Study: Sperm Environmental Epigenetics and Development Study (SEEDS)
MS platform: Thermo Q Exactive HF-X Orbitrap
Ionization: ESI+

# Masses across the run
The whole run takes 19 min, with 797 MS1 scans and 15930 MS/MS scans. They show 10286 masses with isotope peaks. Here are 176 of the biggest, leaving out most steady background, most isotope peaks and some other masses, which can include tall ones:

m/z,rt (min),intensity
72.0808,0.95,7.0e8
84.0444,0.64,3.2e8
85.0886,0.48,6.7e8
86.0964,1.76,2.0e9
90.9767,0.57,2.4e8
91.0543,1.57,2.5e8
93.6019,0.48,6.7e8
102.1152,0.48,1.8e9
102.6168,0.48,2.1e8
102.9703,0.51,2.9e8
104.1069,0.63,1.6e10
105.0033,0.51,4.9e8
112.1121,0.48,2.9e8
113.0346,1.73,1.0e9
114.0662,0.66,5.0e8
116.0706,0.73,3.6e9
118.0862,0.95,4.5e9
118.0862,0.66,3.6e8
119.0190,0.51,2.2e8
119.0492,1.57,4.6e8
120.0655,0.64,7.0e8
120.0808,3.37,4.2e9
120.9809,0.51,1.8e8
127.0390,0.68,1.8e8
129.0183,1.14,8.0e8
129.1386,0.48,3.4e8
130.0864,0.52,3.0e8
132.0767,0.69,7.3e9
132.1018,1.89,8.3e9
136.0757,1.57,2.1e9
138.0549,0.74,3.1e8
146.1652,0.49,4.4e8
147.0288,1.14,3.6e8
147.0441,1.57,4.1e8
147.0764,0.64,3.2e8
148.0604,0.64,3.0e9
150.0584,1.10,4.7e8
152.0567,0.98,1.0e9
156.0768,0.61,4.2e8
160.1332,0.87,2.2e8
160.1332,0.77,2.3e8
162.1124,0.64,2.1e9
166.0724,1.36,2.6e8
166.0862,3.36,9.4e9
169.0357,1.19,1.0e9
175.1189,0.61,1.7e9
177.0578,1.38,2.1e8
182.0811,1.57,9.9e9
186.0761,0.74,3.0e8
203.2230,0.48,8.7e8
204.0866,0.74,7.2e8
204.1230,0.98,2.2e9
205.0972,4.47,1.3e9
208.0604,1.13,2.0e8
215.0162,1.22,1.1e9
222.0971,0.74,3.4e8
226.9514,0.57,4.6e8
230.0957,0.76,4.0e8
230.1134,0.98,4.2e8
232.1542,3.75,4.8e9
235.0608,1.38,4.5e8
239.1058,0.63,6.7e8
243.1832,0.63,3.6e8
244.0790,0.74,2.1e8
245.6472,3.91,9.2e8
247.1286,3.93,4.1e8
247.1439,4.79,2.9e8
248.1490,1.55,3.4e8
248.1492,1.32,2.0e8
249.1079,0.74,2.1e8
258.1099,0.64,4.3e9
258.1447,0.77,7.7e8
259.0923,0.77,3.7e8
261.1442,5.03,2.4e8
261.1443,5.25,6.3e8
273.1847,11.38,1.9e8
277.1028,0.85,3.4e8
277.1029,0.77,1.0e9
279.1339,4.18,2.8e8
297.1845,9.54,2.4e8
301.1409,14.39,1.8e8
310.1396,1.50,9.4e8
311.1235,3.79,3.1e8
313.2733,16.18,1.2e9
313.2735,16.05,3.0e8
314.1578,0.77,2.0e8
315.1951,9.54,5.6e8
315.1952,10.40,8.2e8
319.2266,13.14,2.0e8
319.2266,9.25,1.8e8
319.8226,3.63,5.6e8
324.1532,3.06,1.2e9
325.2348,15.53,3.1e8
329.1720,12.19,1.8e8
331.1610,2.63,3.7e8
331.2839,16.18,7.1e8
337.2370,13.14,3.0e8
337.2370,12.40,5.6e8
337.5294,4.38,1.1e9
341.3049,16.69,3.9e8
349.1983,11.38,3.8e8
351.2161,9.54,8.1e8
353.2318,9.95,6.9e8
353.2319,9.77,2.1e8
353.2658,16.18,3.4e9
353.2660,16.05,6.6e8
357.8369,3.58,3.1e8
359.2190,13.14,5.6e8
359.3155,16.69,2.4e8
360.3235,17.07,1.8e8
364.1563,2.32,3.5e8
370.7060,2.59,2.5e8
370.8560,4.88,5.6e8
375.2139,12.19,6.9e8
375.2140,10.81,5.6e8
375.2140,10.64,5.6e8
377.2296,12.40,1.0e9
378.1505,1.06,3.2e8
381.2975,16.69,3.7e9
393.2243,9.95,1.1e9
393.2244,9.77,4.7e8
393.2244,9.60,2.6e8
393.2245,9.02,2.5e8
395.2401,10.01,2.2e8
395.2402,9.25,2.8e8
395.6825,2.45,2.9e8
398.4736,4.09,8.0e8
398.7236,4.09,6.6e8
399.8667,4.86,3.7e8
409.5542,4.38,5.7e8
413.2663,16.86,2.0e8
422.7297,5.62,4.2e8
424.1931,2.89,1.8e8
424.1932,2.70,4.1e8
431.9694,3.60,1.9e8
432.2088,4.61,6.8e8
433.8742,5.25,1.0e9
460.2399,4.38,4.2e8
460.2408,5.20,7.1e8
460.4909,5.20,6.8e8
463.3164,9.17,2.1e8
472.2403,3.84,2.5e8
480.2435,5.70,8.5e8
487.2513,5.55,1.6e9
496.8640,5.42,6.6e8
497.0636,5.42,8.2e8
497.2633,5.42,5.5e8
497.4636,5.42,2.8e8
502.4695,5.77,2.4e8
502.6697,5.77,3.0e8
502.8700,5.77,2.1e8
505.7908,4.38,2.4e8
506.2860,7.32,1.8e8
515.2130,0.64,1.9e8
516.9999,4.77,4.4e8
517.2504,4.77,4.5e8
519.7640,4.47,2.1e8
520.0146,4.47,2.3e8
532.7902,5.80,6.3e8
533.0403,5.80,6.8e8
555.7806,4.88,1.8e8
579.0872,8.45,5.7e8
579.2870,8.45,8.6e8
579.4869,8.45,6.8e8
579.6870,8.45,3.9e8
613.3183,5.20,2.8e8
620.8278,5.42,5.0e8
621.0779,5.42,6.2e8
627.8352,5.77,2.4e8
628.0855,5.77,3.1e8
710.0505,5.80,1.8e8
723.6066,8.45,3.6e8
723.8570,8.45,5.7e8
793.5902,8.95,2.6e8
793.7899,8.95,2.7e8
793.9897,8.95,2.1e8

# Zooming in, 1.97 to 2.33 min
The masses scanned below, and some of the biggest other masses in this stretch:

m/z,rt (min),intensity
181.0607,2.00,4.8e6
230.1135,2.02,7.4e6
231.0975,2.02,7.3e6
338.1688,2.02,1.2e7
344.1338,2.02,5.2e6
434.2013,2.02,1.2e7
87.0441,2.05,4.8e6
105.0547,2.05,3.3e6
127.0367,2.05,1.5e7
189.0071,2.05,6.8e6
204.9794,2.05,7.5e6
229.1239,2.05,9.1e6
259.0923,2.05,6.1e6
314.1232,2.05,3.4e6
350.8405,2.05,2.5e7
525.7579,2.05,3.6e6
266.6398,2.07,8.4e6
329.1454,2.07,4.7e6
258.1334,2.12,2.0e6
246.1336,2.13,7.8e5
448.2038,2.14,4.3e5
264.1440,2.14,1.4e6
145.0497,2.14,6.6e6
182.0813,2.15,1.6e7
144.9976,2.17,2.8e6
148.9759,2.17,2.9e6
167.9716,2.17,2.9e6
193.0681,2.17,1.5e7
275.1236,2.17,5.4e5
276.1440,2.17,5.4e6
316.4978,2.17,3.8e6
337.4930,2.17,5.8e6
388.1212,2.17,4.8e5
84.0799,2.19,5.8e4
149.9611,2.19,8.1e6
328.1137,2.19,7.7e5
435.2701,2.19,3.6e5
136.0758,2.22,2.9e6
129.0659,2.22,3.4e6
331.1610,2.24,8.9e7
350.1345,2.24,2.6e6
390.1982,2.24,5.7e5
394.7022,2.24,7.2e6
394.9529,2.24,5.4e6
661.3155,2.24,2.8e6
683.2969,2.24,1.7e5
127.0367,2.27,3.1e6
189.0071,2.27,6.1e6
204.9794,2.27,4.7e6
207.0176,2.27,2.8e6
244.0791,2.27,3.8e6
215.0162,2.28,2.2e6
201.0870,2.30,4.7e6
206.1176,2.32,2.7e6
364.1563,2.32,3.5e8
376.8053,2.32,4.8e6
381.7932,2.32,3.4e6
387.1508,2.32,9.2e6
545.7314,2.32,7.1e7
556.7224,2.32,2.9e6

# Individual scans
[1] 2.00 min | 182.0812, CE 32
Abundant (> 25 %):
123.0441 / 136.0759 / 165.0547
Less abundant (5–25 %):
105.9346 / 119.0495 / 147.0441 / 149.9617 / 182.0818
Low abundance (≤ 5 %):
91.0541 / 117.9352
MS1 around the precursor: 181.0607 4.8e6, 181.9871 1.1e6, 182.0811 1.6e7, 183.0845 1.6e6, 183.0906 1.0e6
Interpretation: [M+H]+, C9H11NO3, O=C(O)C(N)Cc1ccc(O)cc1, Tyrosine [level 2].
Peak assignments:
- 91.0541 C7H7+ loss of C2H5NO3
- 119.0495 C8H7O+ loss of CH5NO2
- 123.0441 C7H7O2+ loss of C2H5NO
- 136.0759 C8H10NO+ loss of CH2O2
- 147.0441 C9H7O2+ loss of H2O + NH3
- 165.0547 C9H9O3+ loss of NH3
- 182.0818 C9H12NO3+ (precursor)

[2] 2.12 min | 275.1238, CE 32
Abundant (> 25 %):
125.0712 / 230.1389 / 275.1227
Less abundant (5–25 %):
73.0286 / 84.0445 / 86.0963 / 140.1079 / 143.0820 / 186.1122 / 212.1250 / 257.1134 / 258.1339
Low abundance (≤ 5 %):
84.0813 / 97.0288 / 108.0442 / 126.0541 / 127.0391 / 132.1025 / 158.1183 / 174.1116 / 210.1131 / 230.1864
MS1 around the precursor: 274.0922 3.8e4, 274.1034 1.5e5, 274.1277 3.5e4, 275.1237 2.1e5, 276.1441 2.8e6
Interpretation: Likely formula C11H18N2O6 ([M+H]+, ion C11H19N2O6+).
Peak assignments:
- 73.0286 C3H5O2+
- 84.0445 C4H6NO+ loss of C7H13NO5
- 86.0963 C5H12N+ loss of C6H7NO6
- 108.0442 C6H6NO+ loss of C5H13NO5
- 125.0712 C6H9N2O+ loss of C5H10O5
- 132.1025 C6H14NO2+ loss of C5H5NO4
- 140.1079 C8H14NO+ loss of C3H5NO5
- 143.0820 C6H11N2O2+ loss of C5H8O4
- 158.1183 C8H16NO2+ loss of C3H3NO4
- 174.1116 C8H16NO3+ loss of C3H3NO3
- 186.1122 C9H16NO3+ loss of C2H3NO3
- 257.1134 C11H17N2O5+ loss of H2O
- 275.1227 C11H19N2O6+ (precursor)

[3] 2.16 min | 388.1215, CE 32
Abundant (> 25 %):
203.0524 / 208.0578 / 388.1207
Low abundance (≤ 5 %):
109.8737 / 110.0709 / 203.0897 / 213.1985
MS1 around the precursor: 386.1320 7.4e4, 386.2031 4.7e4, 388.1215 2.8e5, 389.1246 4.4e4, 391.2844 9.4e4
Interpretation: Likely formula C14H23NO10 ([M+Na]+, ion C14H23NNaO10+).
Peak assignments:
- 203.0524 C6H12NaO6+ loss of C8H11NO4
- 208.0578 C8H11NNaO4+ loss of C6H12O6
- 388.1207 C14H23NNaO10+ (precursor)

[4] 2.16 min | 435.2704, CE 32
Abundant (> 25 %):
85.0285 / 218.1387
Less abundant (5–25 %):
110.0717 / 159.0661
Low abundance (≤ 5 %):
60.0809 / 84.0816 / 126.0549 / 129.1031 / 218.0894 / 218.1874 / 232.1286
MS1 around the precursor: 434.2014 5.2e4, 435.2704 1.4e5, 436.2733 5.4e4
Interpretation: The ion is C20H39N2O8+. Likely class: Fatty Acyls.
Peak assignments:
- 85.0285 C4H5O2+
- 126.0549 C6H8NO2+
- 129.1031 C6H13N2O+
- 159.0661 C7H11O4+
- 218.1387 C10H20NO4+

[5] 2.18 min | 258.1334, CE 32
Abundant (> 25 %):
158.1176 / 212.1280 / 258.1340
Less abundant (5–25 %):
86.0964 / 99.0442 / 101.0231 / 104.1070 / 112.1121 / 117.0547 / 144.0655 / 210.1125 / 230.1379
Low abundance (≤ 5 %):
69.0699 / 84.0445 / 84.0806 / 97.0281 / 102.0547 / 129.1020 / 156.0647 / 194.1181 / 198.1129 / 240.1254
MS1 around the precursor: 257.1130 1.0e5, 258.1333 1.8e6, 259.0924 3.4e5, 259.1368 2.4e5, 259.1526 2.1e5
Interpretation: The ion is C12H20NO5+.
Peak assignments:
- 69.0699 C5H9+ loss of C7H11NO5
- 84.0445 C4H6NO+ loss of C8H14O4
- 84.0806 C5H10N+ loss of C7H10O5
- 86.0964 C5H12N+ loss of C7H8O5
- 97.0281 C5H5O2+ loss of C7H15NO3
- 99.0442 C5H7O2+ loss of C7H13NO3
- 101.0231 C4H5O3+ loss of C8H15NO2
- 102.0547 C4H8NO2+ loss of C8H12O3
- 104.1070 C5H14NO+ loss of C7H6O4
- 112.1121 C7H14N+ loss of C5H6O5
- 117.0547 C5H9O3+ loss of C7H11NO2
- 144.0655 C6H10NO3+ loss of C6H10O2
- 156.0647 C7H10NO3+ loss of C5H10O2
- 158.1176 C8H16NO2+ loss of C4H4O3
- 194.1181 C11H16NO2+ loss of CH2O2 + H2O
- 198.1129 C10H16NO3+ loss of C2H4O2
- 210.1125 C11H16NO3+ loss of CH4O2
- 212.1280 C11H18NO3+ loss of CH2O2
- 230.1379 C11H20NO4+ loss of CO
- 258.1340 C12H20NO5+ (precursor)

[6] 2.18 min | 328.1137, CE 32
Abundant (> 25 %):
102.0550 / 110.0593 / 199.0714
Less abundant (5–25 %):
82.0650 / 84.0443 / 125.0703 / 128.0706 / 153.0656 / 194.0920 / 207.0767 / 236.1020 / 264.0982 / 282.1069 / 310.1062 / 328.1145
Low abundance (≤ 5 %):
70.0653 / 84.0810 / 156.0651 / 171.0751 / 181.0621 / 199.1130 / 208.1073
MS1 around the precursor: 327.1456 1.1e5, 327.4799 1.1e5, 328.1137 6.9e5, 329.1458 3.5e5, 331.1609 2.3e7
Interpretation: The ion is C13H18N3O7+.
Peak assignments:
- 82.0650 C5H8N+
- 84.0443 C4H6NO+
- 102.0550 C4H8NO2+
- 110.0593 C6H8NO+
- 125.0703 C6H9N2O+
- 128.0706 C6H10NO2+
- 153.0656 C7H9N2O2+ loss of C6H9NO5
- 156.0651 C7H10NO3+ loss of C6H8N2O4
- 194.0920 C9H12N3O2+ loss of C4H6O5
- 199.0714 C8H11N2O4+ loss of C5H7NO3
- 207.0767 C10H11N2O3+ loss of C3H7NO4
- 264.0982 C12H14N3O4+ loss of CH2O2 + H2O
- 328.1145 C13H18N3O7+ (precursor)

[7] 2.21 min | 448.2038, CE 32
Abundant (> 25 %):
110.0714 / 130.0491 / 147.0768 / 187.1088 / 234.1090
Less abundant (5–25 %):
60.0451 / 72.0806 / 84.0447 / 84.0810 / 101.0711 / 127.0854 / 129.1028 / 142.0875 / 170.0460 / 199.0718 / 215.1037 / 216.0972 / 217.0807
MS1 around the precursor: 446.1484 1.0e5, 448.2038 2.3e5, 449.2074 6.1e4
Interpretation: Likely formula C17H29N5O9 ([M+H]+, ion C17H30N5O9+). Likely class: Polypeptides.
Ranked candidates for C17H29N5O9 [M+H]+:
- CC(C)C(NC(=O)C(N)CC(=O)O)C(=O)NC(CO)C(=O)NC(CCC(N)=O)C(=O)O (in silico): 0.15
- other: 0.85
Peak assignments:
- 60.0451 C2H6NO+
- 72.0806 C4H10N+
- 84.0447 C4H6NO+
- 84.0810 C5H10N+
- 101.0711 C4H9N2O+
- 110.0714 C5H8N3+
- 129.1028 C6H13N2O+
- 130.0491 C5H8NO3+
- 147.0768 C5H11N2O3+
- 187.1088 C8H15N2O3+
- 199.0718 C8H11N2O4+
- 215.1037 C9H15N2O4+
- 216.0972 C8H14N3O4+
- 217.0807 C6H11N5O4+•
- 234.1090 C8H16N3O5+

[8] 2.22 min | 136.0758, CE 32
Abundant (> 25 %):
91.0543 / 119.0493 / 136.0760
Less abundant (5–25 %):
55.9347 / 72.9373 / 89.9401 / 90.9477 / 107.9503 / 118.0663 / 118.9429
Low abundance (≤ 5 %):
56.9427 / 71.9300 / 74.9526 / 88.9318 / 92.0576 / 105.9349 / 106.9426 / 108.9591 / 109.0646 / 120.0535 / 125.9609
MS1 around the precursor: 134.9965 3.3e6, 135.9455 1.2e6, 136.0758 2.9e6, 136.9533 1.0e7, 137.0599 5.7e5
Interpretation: The ion is C8H10NO+. Possibly formed in the source.
Peak assignments:
- 91.0543 C7H7+ loss of CH3NO
- 109.0646 C7H9O+ loss of HCN
- 119.0493 C8H7O+ loss of NH3
- 136.0760 C8H10NO+ (precursor)

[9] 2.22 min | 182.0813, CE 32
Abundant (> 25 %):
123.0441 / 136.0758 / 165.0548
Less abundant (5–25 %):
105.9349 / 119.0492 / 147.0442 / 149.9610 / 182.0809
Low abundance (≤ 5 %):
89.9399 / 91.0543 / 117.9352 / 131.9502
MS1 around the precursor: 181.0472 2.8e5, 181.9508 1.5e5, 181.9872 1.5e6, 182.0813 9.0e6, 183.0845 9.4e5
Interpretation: Level 2: Tyrosine | C9H11NO3 | [M+H]+ | NC(Cc1ccc(O)cc1)C(=O)O. Compound class: Organic acids and derivatives / Carboxylic acids and derivatives.
Peak assignments:
- 91.0543 C7H7+ loss of C2H5NO3
- 119.0492 C8H7O+ loss of CH5NO2
- 123.0441 C7H7O2+ loss of C2H5NO
- 136.0758 C8H10NO+ loss of CH2O2
- 147.0442 C9H7O2+ loss of H2O + NH3
- 165.0548 C9H9O3+ loss of NH3
- 182.0809 C9H12NO3+ (precursor)

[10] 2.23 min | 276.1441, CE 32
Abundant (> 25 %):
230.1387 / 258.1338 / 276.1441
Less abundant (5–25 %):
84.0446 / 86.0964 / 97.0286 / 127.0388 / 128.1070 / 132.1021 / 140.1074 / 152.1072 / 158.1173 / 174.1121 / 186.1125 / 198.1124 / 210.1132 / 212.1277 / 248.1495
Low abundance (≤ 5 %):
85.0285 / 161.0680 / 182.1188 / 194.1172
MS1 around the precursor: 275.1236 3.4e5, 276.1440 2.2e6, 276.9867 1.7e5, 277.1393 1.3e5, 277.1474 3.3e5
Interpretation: Level 3: related to the [M+H]+ ion of a known compound, CC(C)CC(NC(C=O)C(O)C(O)C(O)CO)C(=O)O, with -H2O (-18.0106 Da). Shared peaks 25, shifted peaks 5. Ion formula C12H22NO6+. Suggests water lost: an anhydro form, or an in-source dehydration ion of the same compound. The formula is firmer than the structure.
Peak assignments:
- 84.0446 C4H6NO+ loss of C8H16O5
- 85.0285 C4H5O2+ loss of C8H17NO4
- 86.0964 C5H12N+ loss of C7H10O6
- 97.0286 C5H5O2+ loss of C7H17NO4
- 127.0388 C6H7O3+ loss of C6H15NO3
- 128.1070 C7H14NO+ loss of C5H8O5
- 132.1021 C6H14NO2+ loss of C6H8O4
- 140.1074 C8H14NO+ loss of C4H8O5
- 152.1072 C9H14NO+ loss of C3H8O5
- 158.1173 C8H16NO2+ loss of C4H6O4
- 174.1121 C8H16NO3+ loss of C4H6O3
- 186.1125 C9H16NO3+ loss of C3H6O3
- 194.1172 C11H16NO2+
- 198.1124 C10H16NO3+ loss of C2H6O3
- 210.1132 C11H16NO3+
- 212.1277 C11H18NO3+ loss of CH2O2 + H2O
- 230.1387 C11H20NO4+ loss of CH2O2
- 248.1495 C11H22NO5+ loss of CO
- 258.1338 C12H20NO5+ loss of H2O
- 276.1441 C12H22NO6+ (precursor)

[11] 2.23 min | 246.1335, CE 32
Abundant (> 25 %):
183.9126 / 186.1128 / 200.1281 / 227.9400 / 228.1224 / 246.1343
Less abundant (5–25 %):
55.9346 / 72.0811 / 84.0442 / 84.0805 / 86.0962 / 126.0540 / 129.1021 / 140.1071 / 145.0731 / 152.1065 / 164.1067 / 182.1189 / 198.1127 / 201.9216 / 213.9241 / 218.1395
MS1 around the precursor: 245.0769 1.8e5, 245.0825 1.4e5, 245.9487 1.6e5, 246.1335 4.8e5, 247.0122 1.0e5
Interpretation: The ion is C11H20NO5+. Likely class: Carboxylic acids and derivatives.
Peak assignments:
- 72.0811 C4H10N+ loss of C7H10O5
- 84.0442 C4H6NO+ loss of C7H14O4
- 84.0805 C5H10N+ loss of C6H10O5
- 86.0962 C5H12N+ loss of C6H8O5
- 140.1071 C8H14NO+ loss of C3H6O4
- 152.1065 C9H14NO+ loss of C2H6O4
- 164.1067 C10H14NO+
- 186.1128 C9H16NO3+ loss of C2H4O2
- 198.1127 C10H16NO3+ loss of CH4O2
- 200.1281 C10H18NO3+ loss of CH2O2
- 218.1395 C10H20NO4+ loss of CO
- 228.1224 C11H18NO4+ loss of H2O
- 246.1343 C11H20NO5+ (precursor)

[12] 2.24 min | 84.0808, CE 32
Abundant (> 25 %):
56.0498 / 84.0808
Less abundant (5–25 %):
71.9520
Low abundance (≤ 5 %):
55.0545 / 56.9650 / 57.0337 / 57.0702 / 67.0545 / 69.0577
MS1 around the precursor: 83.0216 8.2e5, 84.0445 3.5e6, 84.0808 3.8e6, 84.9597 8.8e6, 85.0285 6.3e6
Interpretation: The ion is C5H10N+. Possibly formed in the source.
Peak assignments:
- 55.0545 C4H7+ loss of CH3N
- 56.0498 C3H6N+ loss of C2H4
- 57.0702 C4H9+ loss of HCN
- 67.0545 C5H7+ loss of NH3
- 84.0808 C5H10N+ (precursor)

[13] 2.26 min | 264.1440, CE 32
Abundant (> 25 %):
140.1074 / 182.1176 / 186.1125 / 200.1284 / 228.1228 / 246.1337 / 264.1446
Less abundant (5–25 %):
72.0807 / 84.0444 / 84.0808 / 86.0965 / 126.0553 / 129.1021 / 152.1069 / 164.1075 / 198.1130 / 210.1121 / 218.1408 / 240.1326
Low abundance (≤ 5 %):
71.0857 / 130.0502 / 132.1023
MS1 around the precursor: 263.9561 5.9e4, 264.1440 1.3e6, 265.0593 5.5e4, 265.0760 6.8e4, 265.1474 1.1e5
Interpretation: Level 3: related to the [M+H]+ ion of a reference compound, CC(C)CC(NC(C=O)C(O)C(O)C(O)CO)C(=O)O, with -CH2O (-30.0106 Da). (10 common, 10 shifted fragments) Ion C11H22NO6+, neutral C11H21NO6. The link is tentative.
Peak assignments:
- 71.0857 C5H11+ loss of C6H11NO6
- 84.0444 C4H6NO+ loss of C7H16O5
- 86.0965 C5H12N+ loss of C6H10O6
- 126.0553 C6H8NO2+
- 130.0502 C5H8NO3+ loss of C6H14O3
- 132.1023 C6H14NO2+ loss of C5H8O4
- 140.1074 C8H14NO+ loss of C3H8O5
- 152.1069 C9H14NO+
- 164.1075 C10H14NO+
- 182.1176 C10H16NO2+
- 186.1125 C9H16NO3+ loss of C2H6O3
- 198.1130 C10H16NO3+
- 200.1284 C10H18NO3+ loss of CH2O2 + H2O
- 210.1121 C11H16NO3+ loss of 3 H2O
- 228.1228 C11H18NO4+ loss of 2 H2O
- 246.1337 C11H20NO5+ loss of H2O
- 264.1446 C11H22NO6+ (precursor)

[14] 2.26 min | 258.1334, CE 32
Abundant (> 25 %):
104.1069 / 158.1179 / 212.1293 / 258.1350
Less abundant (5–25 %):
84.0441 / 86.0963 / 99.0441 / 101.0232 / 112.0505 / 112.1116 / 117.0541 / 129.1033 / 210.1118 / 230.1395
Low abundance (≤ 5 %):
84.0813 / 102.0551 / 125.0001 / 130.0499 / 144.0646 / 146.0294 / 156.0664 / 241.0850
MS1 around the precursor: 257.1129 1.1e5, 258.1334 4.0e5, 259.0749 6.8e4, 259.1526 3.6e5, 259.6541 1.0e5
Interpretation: Elutes with scan 10, which has this ion among its fragments, so it may be a piece formed before the scan. From this scan alone: The ion is C12H20NO5+.
Peak assignments:
- 84.0441 C4H6NO+ loss of C8H14O4
- 84.0813 C5H10N+ loss of C7H10O5
- 86.0963 C5H12N+ loss of C7H8O5
- 99.0441 C5H7O2+ loss of C7H13NO3
- 101.0232 C4H5O3+ loss of C8H15NO2
- 102.0551 C4H8NO2+ loss of C8H12O3
- 104.1069 C5H14NO+ loss of C7H6O4
- 112.1116 C7H14N+ loss of C5H6O5
- 117.0541 C5H9O3+ loss of C7H11NO2
- 130.0499 C5H8NO3+ loss of C7H12O2
- 156.0664 C7H10NO3+ loss of C5H10O2
- 158.1179 C8H16NO2+ loss of C4H4O3
- 210.1118 C11H16NO3+ loss of CH4O2
- 230.1395 C11H20NO4+ loss of CO
- 258.1350 C12H20NO5+ (precursor)

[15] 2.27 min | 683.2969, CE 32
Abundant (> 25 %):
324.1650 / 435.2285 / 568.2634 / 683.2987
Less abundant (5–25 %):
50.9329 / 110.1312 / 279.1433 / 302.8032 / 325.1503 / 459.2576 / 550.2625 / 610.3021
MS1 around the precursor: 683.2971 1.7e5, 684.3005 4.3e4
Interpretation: Likely formula C26H44N8O12 ([M+Na]+, ion C26H44N8NaO12+).
Peak assignments:
- 568.2634 C25H38N5O10+ loss of CH6N3NaO2
- 683.2987 C26H44N8NaO12+ (precursor)

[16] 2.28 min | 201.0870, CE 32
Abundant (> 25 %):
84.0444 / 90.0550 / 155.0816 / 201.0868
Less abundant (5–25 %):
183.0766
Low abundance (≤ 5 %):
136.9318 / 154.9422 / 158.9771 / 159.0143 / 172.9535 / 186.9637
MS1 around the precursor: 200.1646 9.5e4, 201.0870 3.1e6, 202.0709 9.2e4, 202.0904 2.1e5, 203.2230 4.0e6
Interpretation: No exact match. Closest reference: Pyroglutamylglycine, O=C(O)CNC(=O)C1CCC(=O)N1 ([M+H]+ 187.0713), shifted by +14.0157 (+CH2). 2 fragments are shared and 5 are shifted. So [M+H]+ of C8H12N2O4. Treat the relationship as a lead only.
Peak assignments:
- 84.0444 C4H6NO+ loss of C4H7NO3
- 90.0550 C3H8NO2+ loss of C5H5NO2
- 155.0816 C7H11N2O2+ loss of CH2O2
- 183.0766 C8H11N2O3+ loss of H2O
- 201.0868 C8H13N2O4+ (precursor)

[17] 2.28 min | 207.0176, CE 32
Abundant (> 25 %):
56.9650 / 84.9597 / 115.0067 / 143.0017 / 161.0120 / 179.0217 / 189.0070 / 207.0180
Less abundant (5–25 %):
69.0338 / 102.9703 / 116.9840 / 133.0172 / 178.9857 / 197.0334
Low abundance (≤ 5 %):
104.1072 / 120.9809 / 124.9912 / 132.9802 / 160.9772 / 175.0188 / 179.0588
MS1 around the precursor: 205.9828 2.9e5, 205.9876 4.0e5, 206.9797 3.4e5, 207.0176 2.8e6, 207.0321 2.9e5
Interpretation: Likely calcium adduct ion: CaC5H11O6+.

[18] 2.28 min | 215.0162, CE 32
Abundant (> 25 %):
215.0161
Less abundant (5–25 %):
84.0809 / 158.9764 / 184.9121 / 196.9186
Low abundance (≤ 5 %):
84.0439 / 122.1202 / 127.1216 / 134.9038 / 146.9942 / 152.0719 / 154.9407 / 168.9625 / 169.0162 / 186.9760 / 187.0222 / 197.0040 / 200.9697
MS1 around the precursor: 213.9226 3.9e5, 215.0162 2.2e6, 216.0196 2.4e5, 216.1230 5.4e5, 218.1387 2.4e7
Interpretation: Reads as inorganic or metal-containing ion. A better scan would help confirm this.

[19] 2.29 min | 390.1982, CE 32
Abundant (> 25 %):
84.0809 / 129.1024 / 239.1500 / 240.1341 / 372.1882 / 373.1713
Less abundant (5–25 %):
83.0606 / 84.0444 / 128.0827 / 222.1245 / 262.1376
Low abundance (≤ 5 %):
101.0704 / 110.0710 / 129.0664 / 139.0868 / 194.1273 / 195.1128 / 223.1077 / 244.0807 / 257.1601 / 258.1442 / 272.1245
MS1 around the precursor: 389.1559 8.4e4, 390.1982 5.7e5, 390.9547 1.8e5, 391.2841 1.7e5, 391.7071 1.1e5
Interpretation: Likely formula C15H27N5O7 ([M+H]+, ion C15H28N5O7+). Likely class: Polypeptides.
Ranked candidates for C15H27N5O7 [M+H]+:
- Gln-Lys-Asp, NCCCCC(NC(=O)C(N)CCC(N)=O)C(=O)NC(CC(=O)O)C(=O)O: 0.48
- other: 0.52
Peak assignments:
- 83.0606 C4H7N2+
- 84.0444 C4H6NO+
- 84.0809 C5H10N+
- 128.0827 C5H10N3O+
- 129.1024 C6H13N2O+
- 139.0868 C7H11N2O+
- 222.1245 C11H16N3O2+ loss of C4H12N2O5
- 240.1341 C11H18N3O3+ loss of C4H10N2O4
- 372.1882 C15H26N5O6+ loss of H2O
- 373.1713 C15H25N4O7+ loss of NH3

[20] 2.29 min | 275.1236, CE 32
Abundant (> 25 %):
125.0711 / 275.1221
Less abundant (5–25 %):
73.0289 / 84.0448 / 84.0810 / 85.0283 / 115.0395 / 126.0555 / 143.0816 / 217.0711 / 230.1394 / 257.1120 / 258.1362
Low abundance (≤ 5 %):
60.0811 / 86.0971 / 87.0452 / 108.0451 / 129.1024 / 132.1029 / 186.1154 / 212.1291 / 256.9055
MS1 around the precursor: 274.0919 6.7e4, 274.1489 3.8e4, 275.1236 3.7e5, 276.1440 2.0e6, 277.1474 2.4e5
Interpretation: Likely formula C11H18N2O6 ([M+H]+, ion C11H19N2O6+).
Peak assignments:
- 60.0811 C3H10N+
- 73.0289 C3H5O2+
- 84.0448 C4H6NO+ loss of C7H13NO5
- 84.0810 C5H10N+ loss of C6H9NO6
- 85.0283 C4H5O2+ loss of C7H14N2O4
- 115.0395 C5H7O3+ loss of C6H12N2O3
- 125.0711 C6H9N2O+ loss of C5H10O5
- 126.0555 C6H8NO2+ loss of C5H11NO4
- 129.1024 C6H13N2O+ loss of C5H6O5
- 143.0816 C6H11N2O2+ loss of C5H8O4
- 217.0711 C9H13O6+ loss of C2H6N2
- 275.1221 C11H19N2O6+ (precursor)

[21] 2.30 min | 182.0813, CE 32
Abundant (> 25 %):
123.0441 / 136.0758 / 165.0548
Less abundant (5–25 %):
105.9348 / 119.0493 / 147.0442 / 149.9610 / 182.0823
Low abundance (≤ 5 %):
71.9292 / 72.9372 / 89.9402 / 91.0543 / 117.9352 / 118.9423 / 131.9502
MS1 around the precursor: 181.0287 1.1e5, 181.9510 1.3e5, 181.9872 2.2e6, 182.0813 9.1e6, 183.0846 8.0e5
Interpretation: [M+H]+ of Tyrosine (C9H11NO3); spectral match. NC(Cc1ccc(O)cc1)C(=O)O. Compound class: Organic acids and derivatives / Carboxylic acids and derivatives.
Peak assignments:
- 91.0543 C7H7+ loss of C2H5NO3
- 119.0493 C8H7O+ loss of CH5NO2
- 123.0441 C7H7O2+ loss of C2H5NO
- 136.0758 C8H10NO+ loss of CH2O2
- 147.0442 C9H7O2+ loss of H2O + NH3
- 165.0548 C9H9O3+ loss of NH3
- 182.0823 C9H12NO3+ (precursor)

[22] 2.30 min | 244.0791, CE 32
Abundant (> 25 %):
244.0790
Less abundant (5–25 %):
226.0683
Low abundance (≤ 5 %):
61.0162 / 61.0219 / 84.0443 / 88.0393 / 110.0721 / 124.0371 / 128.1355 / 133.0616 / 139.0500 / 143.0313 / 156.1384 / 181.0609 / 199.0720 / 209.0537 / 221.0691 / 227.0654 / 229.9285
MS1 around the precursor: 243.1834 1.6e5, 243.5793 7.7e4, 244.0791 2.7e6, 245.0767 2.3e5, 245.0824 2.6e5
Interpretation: Likely formula C8H15NO6 ([M+Na]+, ion C8H15NNaO6+).
Ranked candidates for C8H15NO6 [M+Na]+:
- N-Acetyl-D-Mannosamine, CC(=O)NC(C=O)C(O)C(O)C(O)CO: 0.09
- N-acetylglucosamine, CC(=O)NC1C(O)OC(CO)C(O)C1O: 0.05
- other: 0.86
Peak assignments:
- 84.0443 C4H6NO+ loss of C4H9NaO5
- 88.0393 C3H6NO2+ loss of C5H9NaO4
- 124.0371 C4H7NNaO2+ loss of C4H8O4
- 133.0616 C7H10NaO+ loss of CH5NO5
- 143.0313 C4H8NaO4+ loss of C4H7NO2
- 226.0683 C8H13NNaO5+ loss of H2O
- 244.0790 C8H15NNaO6+ (precursor)

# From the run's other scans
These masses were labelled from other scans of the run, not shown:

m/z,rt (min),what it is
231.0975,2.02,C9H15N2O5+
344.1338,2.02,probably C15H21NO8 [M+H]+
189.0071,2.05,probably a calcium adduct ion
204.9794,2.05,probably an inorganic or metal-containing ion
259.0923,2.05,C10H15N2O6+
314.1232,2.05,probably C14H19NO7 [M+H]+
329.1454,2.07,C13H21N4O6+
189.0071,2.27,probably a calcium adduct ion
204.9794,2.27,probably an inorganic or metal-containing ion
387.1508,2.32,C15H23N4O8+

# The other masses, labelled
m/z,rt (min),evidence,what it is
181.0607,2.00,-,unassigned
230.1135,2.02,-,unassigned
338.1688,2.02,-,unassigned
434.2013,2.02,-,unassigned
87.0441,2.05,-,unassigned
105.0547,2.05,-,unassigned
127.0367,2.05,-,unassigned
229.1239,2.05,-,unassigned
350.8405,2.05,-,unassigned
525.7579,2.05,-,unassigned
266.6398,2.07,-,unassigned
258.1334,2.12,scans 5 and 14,C12H20NO5+
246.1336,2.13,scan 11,C11H20NO5+
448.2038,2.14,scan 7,probably C17H29N5O9 [M+H]+
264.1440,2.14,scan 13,probably C11H21NO6 [M+H]+
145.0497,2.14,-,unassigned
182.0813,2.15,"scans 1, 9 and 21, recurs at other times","putatively Tyrosine, C9H11NO3 [M+H]+ (perhaps background, or a peak's tail)"
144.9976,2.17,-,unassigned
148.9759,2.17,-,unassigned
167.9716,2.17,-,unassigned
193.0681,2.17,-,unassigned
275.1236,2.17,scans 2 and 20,probably C11H18N2O6 [M+H]+
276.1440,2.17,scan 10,C12H22NO6+
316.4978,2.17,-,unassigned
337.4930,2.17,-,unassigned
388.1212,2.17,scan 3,probably C14H23NO10 [M+Na]+
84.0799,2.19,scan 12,C5H10N+
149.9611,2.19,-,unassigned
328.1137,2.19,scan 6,C13H18N3O7+
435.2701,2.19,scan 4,C20H39N2O8+
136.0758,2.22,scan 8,C8H10NO+
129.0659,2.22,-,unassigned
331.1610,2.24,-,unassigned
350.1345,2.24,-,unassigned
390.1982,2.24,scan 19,probably C15H27N5O7 [M+H]+
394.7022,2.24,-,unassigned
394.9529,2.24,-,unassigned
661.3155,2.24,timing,probably [M+H]+ of the molecule that gives 683.2969 (C26H44N8O12)
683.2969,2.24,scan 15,probably C26H44N8O12 [M+Na]+
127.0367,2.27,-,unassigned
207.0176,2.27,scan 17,probably a calcium adduct ion
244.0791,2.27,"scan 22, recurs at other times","probably C8H15NO6 [M+Na]+ (perhaps background, or a peak's tail)"
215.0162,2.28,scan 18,probably an inorganic or metal-containing ion
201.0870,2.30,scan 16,probably C8H12N2O4 [M+H]+
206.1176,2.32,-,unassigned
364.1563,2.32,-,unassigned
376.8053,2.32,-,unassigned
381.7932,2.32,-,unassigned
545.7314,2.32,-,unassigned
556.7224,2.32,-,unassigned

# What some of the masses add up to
- At 2.24 min, 2 masses probably come from one molecule, C26H44N8O12: 683.2969 [M+Na]+ and 661.3155 [M+H]+.